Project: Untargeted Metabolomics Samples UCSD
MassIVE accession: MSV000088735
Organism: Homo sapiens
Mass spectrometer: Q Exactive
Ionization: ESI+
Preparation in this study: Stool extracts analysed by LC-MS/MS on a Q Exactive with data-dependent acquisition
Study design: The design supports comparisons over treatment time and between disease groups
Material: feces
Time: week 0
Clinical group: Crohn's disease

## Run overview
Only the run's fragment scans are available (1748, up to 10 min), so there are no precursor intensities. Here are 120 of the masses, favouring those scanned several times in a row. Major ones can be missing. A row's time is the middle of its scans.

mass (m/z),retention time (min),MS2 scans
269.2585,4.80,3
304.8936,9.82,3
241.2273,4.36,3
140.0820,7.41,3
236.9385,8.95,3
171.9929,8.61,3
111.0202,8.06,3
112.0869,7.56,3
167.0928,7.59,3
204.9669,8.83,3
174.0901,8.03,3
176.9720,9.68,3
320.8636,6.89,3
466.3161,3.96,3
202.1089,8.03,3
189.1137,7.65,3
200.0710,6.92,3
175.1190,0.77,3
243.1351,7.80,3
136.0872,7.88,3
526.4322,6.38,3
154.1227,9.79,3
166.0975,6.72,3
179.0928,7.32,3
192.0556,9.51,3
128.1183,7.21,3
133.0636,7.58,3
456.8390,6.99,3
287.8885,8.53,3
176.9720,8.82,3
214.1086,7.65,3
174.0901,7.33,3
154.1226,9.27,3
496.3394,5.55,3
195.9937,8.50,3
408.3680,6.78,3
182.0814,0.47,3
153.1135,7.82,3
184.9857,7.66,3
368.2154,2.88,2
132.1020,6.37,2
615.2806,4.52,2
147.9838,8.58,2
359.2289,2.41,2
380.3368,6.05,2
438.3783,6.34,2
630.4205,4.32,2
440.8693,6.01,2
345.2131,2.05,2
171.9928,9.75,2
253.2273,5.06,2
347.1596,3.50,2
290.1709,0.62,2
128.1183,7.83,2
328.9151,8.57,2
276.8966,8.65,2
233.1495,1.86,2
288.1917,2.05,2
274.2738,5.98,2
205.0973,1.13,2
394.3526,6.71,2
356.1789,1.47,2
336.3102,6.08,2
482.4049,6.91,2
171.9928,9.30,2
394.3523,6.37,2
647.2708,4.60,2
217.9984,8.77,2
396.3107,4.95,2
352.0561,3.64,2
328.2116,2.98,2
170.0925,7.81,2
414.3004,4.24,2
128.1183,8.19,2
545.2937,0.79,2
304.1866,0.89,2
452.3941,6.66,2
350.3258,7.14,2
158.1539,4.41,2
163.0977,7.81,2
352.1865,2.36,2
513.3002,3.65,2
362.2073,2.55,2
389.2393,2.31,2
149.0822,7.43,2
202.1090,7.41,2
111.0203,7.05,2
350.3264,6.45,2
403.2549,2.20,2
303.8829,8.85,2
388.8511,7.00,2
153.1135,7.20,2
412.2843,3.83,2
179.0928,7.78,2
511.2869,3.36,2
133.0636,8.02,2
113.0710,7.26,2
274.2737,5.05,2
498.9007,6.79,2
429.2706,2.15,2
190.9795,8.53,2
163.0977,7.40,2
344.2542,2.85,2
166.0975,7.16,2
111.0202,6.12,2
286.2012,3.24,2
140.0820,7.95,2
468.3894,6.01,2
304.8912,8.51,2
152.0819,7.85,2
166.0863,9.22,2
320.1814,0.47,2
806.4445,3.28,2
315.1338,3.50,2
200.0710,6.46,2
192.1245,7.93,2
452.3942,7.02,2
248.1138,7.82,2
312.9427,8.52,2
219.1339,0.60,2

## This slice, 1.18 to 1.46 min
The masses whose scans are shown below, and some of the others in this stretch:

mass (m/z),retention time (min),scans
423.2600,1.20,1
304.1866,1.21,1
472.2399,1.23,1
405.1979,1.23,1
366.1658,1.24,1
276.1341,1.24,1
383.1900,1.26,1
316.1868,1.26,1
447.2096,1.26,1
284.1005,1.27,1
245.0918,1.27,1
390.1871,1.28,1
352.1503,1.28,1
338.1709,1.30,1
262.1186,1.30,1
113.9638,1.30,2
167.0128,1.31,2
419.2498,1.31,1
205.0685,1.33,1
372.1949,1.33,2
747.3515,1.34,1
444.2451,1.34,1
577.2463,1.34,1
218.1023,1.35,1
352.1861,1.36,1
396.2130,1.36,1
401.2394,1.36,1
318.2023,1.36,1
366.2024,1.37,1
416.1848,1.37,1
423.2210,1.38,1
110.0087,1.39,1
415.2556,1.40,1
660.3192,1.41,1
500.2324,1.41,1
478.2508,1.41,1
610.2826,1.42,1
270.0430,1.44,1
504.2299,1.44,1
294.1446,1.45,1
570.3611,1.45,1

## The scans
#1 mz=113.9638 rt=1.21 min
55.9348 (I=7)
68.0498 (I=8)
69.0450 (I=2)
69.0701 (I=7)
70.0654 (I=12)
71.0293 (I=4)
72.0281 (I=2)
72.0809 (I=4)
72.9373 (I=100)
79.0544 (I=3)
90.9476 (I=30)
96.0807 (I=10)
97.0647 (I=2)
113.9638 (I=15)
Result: Reads as iron adduct ion (FeC2H4NO+). Confidence 0.97.

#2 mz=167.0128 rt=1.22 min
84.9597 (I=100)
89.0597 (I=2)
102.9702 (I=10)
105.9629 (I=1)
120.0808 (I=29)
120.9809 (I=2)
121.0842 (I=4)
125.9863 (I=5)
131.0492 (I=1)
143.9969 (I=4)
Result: Reads as calcium adduct ion (CaC5H7N2O2+). Confidence 0.86.

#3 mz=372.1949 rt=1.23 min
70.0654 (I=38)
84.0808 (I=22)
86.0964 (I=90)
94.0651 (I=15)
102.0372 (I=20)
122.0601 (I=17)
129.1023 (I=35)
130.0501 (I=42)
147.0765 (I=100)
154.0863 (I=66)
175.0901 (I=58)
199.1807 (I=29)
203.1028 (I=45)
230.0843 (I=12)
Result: Assigned product ions: 154.0863 C8H12NO2+, 147.0765 C5H11N2O3+, 86.0964 C5H12N+. Ion formula probably C17H30N3O4S+. Confidence 0.74.

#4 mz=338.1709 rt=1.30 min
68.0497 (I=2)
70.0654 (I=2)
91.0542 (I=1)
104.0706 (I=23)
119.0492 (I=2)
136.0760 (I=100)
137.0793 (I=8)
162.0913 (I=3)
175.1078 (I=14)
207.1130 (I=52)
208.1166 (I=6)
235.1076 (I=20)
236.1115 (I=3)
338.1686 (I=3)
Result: Likely formula C16H23N3O5 ([M+H]+, ion C16H24N3O5+). Confidence 1.00.
Chance of each structure for C16H23N3O5 [M+H]+: 0.17 COC(=O)C(C)NC(=O)C(C)NC(=O)C(N)Cc1ccc(O)cc1 (in silico); 0.83 something else

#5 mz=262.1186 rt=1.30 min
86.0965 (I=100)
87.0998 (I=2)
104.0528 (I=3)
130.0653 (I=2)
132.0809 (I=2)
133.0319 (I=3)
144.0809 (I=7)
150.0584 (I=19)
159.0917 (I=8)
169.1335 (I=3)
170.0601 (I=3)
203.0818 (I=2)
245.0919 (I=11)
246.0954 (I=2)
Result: [M+H]+ of C13H15N3O3; probably Trp-gly, NC(Cc1c[nH]c2ccccc12)C(=O)NCC(=O)O or a near isomer. Confidence 0.76. Likely class: Carboxylic acids and derivatives.

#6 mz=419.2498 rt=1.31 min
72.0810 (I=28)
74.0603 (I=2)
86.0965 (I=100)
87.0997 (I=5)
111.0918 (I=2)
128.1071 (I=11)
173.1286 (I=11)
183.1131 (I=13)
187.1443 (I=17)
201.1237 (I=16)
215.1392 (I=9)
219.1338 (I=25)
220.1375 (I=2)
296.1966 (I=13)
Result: Likely formula C18H34N4O7 ([M+H]+, ion C18H35N4O7+). Confidence 0.96.

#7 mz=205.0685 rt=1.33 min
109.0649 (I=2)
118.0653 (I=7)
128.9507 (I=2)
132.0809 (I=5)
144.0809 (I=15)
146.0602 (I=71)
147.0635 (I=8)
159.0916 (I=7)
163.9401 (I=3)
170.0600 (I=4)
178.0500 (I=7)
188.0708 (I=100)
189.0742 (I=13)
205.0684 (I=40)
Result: Ion formula probably C6H14NaO6+. Much of the strong signal is not assigned to this ion.

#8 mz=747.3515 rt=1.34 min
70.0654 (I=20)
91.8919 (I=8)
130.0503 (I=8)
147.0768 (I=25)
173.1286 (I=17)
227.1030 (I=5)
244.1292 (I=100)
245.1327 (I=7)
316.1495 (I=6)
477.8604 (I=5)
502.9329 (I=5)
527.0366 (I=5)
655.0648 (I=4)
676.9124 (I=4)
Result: Small ions: 173.1286 C8H17N2O2+, 147.0768 C5H11N2O3+, 130.0503 C5H8NO3+, 70.0654 C4H8N+. Commonly read as 70.0654 (proline immonium), though other structures fit.

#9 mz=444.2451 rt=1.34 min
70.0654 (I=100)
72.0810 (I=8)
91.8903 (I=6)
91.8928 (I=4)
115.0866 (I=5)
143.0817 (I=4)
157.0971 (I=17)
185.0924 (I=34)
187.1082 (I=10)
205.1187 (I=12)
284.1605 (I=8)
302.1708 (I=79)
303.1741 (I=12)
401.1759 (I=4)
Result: Ion formula probably C19H34N5O7+. Another ion of the same compound would help confirm this. Confidence 0.74.

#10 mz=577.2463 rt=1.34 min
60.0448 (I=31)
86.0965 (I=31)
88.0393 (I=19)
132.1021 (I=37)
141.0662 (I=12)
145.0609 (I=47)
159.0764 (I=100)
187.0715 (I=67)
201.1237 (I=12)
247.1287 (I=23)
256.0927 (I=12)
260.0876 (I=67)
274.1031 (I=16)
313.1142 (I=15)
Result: Likely formula C22H36N6O12 ([M+H]+, ion C22H37N6O12+). Confidence 0.99.

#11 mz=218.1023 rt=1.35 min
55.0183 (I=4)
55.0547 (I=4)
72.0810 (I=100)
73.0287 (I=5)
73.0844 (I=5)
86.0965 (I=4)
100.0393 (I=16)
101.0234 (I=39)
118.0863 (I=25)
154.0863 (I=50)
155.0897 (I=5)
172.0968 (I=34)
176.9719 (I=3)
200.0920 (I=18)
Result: [M+H]+ of C9H15NO5, probably 2-(3-carboxypropanoylamino)-3-methylbutanoic acid, CC(C)C(NC(=O)CCC(=O)O)C(=O)O. Confidence 0.72. Likely class: Carboxylic acids and derivatives.
Chance of each structure for C9H15NO5 [M+H]+: 0.72 2-(3-carboxypropanoylamino)-3-methylbutanoic acid, CC(C)C(NC(=O)CCC(=O)O)C(=O)O; 0.28 something else

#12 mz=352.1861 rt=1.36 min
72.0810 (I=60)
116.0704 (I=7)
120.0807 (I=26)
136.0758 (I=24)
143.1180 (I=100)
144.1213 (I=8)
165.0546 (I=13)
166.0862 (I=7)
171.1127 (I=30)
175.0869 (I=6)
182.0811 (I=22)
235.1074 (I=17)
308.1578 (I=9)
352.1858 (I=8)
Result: [M+H]+ of C17H25N3O5; a weak lead is Ala-Val-Tyr, CC(N)C(=O)NC(C(=O)NC(Cc1ccc(O)cc1)C(=O)O)C(C)C or something close to it. Confidence 0.50. Likely class: Polypeptides.

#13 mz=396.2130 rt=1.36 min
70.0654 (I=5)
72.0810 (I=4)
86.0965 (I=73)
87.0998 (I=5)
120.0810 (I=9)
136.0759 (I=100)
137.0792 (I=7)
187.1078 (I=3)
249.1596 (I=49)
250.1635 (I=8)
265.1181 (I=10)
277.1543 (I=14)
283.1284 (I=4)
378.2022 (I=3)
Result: Fragments: 136.0759 C8H10NO+, 86.0965 C5H12N+. [M+H]+ of C19H29N3O6; a weak lead is Leu-Tyr-Thr, CC(C)CC(N)C(=O)NC(Cc1ccc(O)cc1)C(=O)NC(C(=O)O)C(C)O or something close to it. Confidence 0.51.

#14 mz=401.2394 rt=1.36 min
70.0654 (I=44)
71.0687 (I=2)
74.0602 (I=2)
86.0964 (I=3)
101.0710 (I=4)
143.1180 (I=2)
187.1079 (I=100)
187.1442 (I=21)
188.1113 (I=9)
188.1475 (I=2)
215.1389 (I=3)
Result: Fragment formulas: 187.1442 C9H19N2O2+, 187.1079 C8H15N2O3+, 101.0710 C4H9N2O+, 70.0654 C4H8N+. Likely formula C18H32N4O6 ([M+H]+, ion C18H33N4O6+). Confidence 1.00.
Chance of each structure for C18H32N4O6 [M+H]+: 0.08 CCC(C)C(NC(=O)C(N)C(C)O)C(=O)N1CCCC1C(=O)NC(C)C(=O)O (in silico); 0.06 CC(C)CC(NC(=O)C(N)C(C)O)C(=O)N1CCCC1C(=O)NC(C)C(=O)O (in silico); 0.86 something else

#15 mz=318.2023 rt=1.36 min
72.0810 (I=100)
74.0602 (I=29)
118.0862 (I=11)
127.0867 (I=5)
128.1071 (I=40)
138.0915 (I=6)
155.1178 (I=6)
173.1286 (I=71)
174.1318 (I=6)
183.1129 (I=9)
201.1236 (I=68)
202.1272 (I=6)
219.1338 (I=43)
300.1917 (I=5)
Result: Likely formula C14H27N3O5 ([M+H]+, ion C14H28N3O5+). Confidence 1.00.
Chance of each structure for C14H27N3O5 [M+H]+: 0.49 Val-Thr-Val, CC(C)C(N)C(=O)NC(C(=O)NC(C(=O)O)C(C)C)C(C)O; 0.51 something else

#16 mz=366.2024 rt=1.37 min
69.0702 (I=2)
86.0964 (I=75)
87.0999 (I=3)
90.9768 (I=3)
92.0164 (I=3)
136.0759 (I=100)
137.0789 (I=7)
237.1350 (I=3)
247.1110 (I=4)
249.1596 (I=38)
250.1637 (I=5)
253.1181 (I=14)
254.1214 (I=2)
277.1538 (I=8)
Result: Assigned ions: 253.1181 C12H17N2O4+, 249.1596 C14H21N2O2+, 136.0759 C8H10NO+, 86.0964 C5H12N+. [M+H]+ of C18H27N3O5; a weak lead is Ile-Tyr-Ala, CCC(C)C(N)C(=O)NC(Cc1ccc(O)cc1)C(=O)NC(C)C(=O)O or something close to it. Confidence 0.50.

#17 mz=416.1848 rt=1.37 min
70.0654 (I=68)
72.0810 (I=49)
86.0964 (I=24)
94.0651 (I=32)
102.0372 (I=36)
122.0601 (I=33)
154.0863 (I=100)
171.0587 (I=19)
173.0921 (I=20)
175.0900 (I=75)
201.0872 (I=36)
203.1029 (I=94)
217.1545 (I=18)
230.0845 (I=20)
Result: Formula candidates: C18H30N3O6S+ 0.60. Top candidate: [M+H]+ of C18H29N3O6S. Assuming C18H30N3O6S+: assigned ions: 203.1029 C8H15N2O4+, 175.0900 C7H15N2OS+, 154.0863 C8H12NO2+, 70.0654 C4H8N+.

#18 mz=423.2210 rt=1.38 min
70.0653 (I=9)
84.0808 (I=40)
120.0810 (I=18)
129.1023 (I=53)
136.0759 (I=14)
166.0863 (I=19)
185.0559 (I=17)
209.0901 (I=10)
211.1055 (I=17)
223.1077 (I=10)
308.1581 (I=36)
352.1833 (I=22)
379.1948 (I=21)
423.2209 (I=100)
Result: Elutes with scan 14, and the two masses fit one molecule, C18H32N4O6, as [M+H]+ there and [M+Na]+ here. That would make the ion C18H32N4NaO6+.

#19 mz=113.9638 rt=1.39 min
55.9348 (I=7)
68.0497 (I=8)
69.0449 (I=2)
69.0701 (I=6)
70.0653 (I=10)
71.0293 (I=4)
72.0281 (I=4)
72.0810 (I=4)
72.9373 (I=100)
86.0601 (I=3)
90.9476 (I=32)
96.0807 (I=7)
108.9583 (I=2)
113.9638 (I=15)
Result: Reads as iron adduct ion (FeC2H4NO+). Confidence 0.97.

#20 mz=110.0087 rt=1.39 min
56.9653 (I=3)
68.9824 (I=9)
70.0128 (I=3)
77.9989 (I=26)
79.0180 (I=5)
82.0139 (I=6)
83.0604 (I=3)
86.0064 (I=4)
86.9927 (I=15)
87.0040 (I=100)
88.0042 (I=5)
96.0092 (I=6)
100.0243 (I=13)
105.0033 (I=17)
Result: Reads as magnesium adduct ion (MgC3H4NO2+). Confidence 0.94.

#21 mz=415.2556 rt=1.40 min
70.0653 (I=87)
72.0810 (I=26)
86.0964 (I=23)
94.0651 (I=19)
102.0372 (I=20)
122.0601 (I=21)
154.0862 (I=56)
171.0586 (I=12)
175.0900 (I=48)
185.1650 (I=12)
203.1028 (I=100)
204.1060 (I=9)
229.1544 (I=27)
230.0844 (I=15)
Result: Small ions: 154.0862 C8H12NO2+, 122.0601 C7H8NO+, 86.0964 C5H12N+, 72.0810 C4H10N+, 70.0653 C4H8N+. Commonly read as 86.0964 (leucine or isoleucine immonium), 70.0653 (proline immonium), though other structures fit.

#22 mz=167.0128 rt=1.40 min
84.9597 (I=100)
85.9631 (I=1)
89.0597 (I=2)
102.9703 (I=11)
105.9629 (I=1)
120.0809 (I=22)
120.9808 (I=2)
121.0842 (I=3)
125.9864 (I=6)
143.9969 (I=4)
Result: Reads as calcium adduct ion (CaC5H7N2O2+). Confidence 0.86.

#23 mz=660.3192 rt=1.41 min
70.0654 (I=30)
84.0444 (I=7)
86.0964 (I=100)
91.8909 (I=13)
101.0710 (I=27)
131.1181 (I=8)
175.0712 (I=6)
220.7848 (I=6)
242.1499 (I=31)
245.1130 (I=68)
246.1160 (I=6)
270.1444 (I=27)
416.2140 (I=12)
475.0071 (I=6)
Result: Ion formula probably C27H46N7O12+. The call may need more than this one scan. Confidence 0.65.

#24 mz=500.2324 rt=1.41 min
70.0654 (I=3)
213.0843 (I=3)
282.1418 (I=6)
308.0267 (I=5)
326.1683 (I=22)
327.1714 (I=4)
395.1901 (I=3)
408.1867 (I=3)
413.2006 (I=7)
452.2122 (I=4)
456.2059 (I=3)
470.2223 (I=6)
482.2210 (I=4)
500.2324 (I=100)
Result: Ion formula probably C19H35N5NaO9+. Another ion of the same compound would help confirm this. Confidence 0.64.

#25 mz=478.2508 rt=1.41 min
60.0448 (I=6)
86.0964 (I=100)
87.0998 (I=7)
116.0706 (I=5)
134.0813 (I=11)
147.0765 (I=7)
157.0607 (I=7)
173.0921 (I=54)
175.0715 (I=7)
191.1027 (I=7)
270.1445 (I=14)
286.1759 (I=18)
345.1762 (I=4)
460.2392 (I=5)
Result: Composition C19H36N5O9+; not identified further. Another ion of the same compound would help confirm this. Confidence 0.95.

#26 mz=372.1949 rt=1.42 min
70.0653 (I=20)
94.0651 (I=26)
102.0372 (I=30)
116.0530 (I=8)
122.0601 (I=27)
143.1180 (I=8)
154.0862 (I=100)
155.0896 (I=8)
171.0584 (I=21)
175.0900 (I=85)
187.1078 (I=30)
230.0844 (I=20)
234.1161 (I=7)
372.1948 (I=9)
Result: Assigned ions: 175.0900 C7H15N2OS+, 154.0862 C8H12NO2+. Ion formula probably C17H30N3O4S+. Confidence 0.88.

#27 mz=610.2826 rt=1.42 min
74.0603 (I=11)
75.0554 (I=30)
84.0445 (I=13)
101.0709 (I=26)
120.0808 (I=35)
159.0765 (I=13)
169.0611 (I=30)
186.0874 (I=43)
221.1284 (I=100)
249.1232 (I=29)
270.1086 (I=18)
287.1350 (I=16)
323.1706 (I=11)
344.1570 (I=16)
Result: Formula candidates: C26H40N7O10+ 0.11. Small ions: 169.0611 C7H9N2O3+, 120.0808 C8H10N+, 101.0709 C4H9N2O+, 84.0445 C4H6NO+, 75.0554 C2H7N2O+. Commonly read as 120.0808 (phenylalanine immonium), though other structures fit.

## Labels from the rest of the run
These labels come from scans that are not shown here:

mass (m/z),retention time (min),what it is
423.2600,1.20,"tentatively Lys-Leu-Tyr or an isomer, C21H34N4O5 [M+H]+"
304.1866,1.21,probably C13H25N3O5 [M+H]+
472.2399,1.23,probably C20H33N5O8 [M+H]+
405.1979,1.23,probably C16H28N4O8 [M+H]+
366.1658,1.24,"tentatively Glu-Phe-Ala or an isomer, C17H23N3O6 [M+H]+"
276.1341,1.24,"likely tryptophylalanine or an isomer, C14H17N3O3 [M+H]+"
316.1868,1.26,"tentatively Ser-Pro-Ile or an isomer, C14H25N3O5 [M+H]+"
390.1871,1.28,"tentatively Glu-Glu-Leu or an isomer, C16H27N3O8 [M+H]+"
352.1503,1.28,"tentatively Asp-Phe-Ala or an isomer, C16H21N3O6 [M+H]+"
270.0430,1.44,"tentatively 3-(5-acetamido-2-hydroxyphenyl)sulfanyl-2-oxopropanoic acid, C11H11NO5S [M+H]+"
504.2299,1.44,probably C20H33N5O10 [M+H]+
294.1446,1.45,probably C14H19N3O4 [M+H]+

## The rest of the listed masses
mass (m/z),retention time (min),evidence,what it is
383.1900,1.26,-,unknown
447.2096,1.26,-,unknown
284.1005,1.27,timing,probably [M+Na]+ of the molecule that gives 262.1186 (likely Trp-gly or an isomer)
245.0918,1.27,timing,probably [M+H-NH3]+ of the molecule that gives 262.1186 (likely Trp-gly or an isomer)
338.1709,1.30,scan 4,probably C16H23N3O5 [M+H]+
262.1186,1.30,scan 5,"likely Trp-gly or an isomer, C13H15N3O3 [M+H]+"
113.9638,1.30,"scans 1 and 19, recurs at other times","probably an iron adduct ion (perhaps background, or a peak's tail)"
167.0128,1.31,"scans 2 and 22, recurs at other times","probably a calcium adduct ion (perhaps background, or a peak's tail)"
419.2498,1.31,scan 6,probably C18H34N4O7 [M+H]+
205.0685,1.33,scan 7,tentatively C6H14NaO6+ (the spectrum may be mixed)
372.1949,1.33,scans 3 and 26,tentatively C17H30N3O4S+
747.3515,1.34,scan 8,unknown
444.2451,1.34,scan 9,tentatively C19H34N5O7+
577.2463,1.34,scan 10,probably C22H36N6O12 [M+H]+
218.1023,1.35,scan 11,"likely 2-(3-carboxypropanoylamino)-3-methylbutanoic acid, C9H15NO5 [M+H]+"
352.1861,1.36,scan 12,"tentatively Ala-Val-Tyr or an isomer, C17H25N3O5 [M+H]+"
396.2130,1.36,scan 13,"tentatively Leu-Tyr-Thr or an isomer, C19H29N3O6 [M+H]+"
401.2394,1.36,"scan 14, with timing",probably [M+H]+ of the molecule that gives 423.2210 (C18H32N4O6)
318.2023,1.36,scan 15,probably C14H27N3O5 [M+H]+
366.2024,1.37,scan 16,"tentatively Ile-Tyr-Ala or an isomer, C18H27N3O5 [M+H]+"
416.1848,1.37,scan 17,unknown
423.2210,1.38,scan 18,probably C18H32N4O6 [M+Na]+
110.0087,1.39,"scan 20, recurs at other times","probably a magnesium adduct ion (perhaps background, or a peak's tail)"
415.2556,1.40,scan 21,unknown
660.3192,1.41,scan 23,tentatively C27H46N7O12+
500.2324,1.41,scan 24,tentatively C19H35N5NaO9+
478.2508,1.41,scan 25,probably C19H36N5O9+
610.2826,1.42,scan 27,unknown
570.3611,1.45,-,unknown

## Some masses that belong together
- At 1.30 min, 3 masses probably come from one molecule, likely Trp-gly or an isomer (C13H15N3O3): 262.1186 [M+H]+, 284.1005 [M+Na]+ and 245.0918 [M+H-NH3]+.
- At 1.38 min, 2 masses probably come from one molecule, C18H32N4O6: 423.2210 [M+Na]+ and 401.2394 [M+H]+.